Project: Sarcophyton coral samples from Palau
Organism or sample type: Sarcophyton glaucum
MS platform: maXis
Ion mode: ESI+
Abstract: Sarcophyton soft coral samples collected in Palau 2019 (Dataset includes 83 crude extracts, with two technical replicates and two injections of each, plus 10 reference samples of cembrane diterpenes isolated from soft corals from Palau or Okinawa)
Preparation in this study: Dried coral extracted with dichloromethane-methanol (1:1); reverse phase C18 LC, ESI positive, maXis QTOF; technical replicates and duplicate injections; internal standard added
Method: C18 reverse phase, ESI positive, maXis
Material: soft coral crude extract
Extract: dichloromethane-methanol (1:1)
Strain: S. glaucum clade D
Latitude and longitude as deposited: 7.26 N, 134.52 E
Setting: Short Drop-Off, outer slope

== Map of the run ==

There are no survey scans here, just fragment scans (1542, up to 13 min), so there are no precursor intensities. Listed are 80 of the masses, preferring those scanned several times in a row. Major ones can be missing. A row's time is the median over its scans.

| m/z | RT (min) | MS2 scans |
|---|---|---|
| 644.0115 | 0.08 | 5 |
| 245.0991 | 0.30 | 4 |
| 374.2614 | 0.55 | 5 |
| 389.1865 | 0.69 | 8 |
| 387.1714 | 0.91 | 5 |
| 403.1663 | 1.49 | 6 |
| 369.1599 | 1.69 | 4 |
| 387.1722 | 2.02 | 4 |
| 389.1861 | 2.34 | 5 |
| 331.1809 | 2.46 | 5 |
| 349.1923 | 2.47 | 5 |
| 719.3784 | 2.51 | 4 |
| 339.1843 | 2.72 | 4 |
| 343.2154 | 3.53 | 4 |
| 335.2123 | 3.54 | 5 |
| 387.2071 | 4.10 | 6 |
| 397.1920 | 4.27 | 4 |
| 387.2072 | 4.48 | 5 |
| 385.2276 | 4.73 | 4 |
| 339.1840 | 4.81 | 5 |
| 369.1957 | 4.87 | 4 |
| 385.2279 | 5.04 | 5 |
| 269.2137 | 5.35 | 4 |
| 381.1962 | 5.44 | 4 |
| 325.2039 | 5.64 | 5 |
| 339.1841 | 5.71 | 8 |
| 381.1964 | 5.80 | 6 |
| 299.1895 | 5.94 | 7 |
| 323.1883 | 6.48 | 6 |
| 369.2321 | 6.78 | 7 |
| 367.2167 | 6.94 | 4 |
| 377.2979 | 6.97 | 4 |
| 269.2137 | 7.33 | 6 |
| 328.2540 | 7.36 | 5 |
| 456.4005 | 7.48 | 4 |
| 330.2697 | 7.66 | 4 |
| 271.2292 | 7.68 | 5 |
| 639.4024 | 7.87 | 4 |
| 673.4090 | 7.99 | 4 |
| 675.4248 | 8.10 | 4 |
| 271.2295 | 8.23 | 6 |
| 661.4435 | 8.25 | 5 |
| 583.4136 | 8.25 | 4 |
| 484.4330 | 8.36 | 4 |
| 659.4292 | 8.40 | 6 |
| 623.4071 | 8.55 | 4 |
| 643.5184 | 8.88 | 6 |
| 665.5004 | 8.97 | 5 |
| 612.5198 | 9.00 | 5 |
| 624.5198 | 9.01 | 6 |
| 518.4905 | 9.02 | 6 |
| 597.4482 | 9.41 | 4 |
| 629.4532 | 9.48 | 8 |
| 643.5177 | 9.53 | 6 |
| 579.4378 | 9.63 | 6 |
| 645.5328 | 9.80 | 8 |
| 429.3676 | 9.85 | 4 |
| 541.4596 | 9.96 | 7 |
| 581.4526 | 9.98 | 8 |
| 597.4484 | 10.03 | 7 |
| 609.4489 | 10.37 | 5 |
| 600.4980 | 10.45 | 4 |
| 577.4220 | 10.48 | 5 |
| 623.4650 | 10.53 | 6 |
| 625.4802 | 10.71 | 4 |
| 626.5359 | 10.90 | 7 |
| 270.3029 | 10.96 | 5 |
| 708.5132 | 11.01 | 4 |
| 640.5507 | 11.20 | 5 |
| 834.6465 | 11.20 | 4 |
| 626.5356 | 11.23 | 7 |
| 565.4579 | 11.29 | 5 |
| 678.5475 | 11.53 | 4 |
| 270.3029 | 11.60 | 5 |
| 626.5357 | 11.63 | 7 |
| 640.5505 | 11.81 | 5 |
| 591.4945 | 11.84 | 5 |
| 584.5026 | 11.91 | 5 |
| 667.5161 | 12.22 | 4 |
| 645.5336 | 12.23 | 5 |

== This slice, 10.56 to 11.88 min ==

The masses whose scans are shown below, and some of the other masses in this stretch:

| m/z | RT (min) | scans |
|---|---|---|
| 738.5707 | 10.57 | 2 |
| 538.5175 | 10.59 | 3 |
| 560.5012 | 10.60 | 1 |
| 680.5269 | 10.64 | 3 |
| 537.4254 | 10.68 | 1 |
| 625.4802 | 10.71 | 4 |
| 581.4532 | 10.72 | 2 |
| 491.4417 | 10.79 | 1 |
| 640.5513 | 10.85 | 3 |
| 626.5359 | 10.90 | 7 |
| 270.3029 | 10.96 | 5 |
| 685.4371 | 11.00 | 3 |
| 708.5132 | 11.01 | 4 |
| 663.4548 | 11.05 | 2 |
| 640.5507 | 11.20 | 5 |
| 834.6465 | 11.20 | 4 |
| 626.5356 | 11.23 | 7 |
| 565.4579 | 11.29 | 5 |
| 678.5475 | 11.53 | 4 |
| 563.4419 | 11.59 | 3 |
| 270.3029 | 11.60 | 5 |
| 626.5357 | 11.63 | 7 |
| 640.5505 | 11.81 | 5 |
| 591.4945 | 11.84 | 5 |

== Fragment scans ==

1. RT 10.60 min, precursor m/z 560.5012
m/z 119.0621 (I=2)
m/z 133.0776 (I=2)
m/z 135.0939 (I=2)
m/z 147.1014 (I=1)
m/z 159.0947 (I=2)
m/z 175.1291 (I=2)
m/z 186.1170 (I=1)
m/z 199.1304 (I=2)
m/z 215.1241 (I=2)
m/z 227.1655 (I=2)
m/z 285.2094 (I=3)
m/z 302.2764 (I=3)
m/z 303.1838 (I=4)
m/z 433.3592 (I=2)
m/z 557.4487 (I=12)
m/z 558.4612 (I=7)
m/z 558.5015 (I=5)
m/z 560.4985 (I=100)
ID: Fragments with one fitting formula: 147.1014 C7H15O3+. No confident formula. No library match.

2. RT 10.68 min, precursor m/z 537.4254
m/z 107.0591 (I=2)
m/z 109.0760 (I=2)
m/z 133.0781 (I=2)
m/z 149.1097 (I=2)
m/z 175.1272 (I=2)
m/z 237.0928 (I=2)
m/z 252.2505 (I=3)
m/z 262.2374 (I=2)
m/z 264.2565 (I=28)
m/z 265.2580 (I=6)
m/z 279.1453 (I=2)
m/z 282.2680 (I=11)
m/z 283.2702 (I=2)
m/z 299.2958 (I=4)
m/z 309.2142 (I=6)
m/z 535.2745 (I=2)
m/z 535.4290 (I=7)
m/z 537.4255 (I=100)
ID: Fragments with one fitting formula: 109.0760 C6H9N2+. No confident formula. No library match.

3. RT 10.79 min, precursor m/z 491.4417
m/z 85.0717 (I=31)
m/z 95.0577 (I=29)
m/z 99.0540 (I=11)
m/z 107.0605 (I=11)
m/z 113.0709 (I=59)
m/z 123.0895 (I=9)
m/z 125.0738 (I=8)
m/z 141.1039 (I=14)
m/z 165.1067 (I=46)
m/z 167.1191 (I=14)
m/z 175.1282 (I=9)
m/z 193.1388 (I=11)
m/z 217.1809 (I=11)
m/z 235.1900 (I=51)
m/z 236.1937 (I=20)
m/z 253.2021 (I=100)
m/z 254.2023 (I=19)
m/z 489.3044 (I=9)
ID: Fragments with one fitting formula: 113.0709 C5H9N2O+, 107.0605 C6H7N2+. No confident formula. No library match.

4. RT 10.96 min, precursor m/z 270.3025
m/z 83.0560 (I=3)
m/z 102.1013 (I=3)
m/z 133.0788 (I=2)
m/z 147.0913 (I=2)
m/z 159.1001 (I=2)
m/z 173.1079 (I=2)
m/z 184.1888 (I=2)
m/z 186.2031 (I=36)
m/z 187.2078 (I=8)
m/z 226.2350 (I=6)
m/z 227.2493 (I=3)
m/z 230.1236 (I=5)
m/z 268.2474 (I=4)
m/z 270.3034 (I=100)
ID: No confident formula. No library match.

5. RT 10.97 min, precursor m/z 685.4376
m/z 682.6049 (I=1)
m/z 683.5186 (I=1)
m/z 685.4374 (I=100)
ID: Composition C42H63NaO4P+; not identified further. Another ion of the same compound would help confirm this.

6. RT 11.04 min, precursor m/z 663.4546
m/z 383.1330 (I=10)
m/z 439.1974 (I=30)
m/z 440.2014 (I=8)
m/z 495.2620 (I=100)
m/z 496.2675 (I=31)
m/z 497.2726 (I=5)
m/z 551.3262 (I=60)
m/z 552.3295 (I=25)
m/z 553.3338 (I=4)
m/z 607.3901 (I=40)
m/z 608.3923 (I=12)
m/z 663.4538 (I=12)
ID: Composition C42H64O4P+; not identified further. This scan alone may not settle the call.

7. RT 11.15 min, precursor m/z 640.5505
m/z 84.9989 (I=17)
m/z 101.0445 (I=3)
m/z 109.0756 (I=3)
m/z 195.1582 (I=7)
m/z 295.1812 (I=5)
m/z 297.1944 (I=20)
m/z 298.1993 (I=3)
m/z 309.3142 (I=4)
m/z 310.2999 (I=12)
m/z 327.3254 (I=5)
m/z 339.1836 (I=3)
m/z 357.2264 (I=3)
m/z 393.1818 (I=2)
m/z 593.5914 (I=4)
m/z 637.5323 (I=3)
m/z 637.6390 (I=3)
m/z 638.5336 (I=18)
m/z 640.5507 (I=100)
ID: Fragments with one fitting formula: 109.0756 C6H9N2+. No confident formula. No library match.

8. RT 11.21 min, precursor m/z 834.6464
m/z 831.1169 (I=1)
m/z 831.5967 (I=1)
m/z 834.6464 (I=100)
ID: Ion formula probably C47H89NNaO9+. Another ion of the same compound would help confirm this.

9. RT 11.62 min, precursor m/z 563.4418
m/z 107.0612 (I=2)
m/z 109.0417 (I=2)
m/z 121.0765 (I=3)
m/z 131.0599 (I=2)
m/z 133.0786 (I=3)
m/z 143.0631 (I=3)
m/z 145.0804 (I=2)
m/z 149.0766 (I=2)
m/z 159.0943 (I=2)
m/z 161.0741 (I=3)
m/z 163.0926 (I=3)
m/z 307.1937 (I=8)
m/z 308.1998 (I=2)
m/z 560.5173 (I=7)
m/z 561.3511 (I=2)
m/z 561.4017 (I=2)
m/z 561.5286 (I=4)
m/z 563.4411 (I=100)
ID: No confident formula. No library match.

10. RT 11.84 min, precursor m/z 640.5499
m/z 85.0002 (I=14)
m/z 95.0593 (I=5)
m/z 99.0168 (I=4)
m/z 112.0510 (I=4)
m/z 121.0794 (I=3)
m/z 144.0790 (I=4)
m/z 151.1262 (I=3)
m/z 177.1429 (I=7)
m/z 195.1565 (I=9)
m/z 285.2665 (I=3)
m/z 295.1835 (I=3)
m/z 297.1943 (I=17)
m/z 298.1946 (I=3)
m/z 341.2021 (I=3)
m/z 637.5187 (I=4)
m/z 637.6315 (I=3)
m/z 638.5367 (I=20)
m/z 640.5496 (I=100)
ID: Fragments with one fitting formula: 112.0510 C4H6N3O+. No confident formula. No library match.

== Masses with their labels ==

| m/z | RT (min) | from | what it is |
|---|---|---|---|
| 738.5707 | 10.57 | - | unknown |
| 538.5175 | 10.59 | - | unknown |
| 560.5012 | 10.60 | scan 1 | unknown |
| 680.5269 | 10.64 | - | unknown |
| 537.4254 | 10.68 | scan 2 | unknown |
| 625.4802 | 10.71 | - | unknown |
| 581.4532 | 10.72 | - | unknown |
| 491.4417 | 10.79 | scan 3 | unknown |
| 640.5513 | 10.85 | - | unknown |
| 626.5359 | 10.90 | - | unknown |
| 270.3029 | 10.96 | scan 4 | unknown |
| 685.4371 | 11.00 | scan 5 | probably C42H63NaO4P+ |
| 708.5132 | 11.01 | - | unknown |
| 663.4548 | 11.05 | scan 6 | probably C42H64O4P+ |
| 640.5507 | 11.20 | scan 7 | unknown |
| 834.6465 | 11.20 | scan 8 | tentatively C47H89NNaO9+ |
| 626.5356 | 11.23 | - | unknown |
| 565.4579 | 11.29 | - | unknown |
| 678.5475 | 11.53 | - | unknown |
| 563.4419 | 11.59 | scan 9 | unknown |
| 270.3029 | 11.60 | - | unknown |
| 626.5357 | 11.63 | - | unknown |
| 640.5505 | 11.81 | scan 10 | unknown |
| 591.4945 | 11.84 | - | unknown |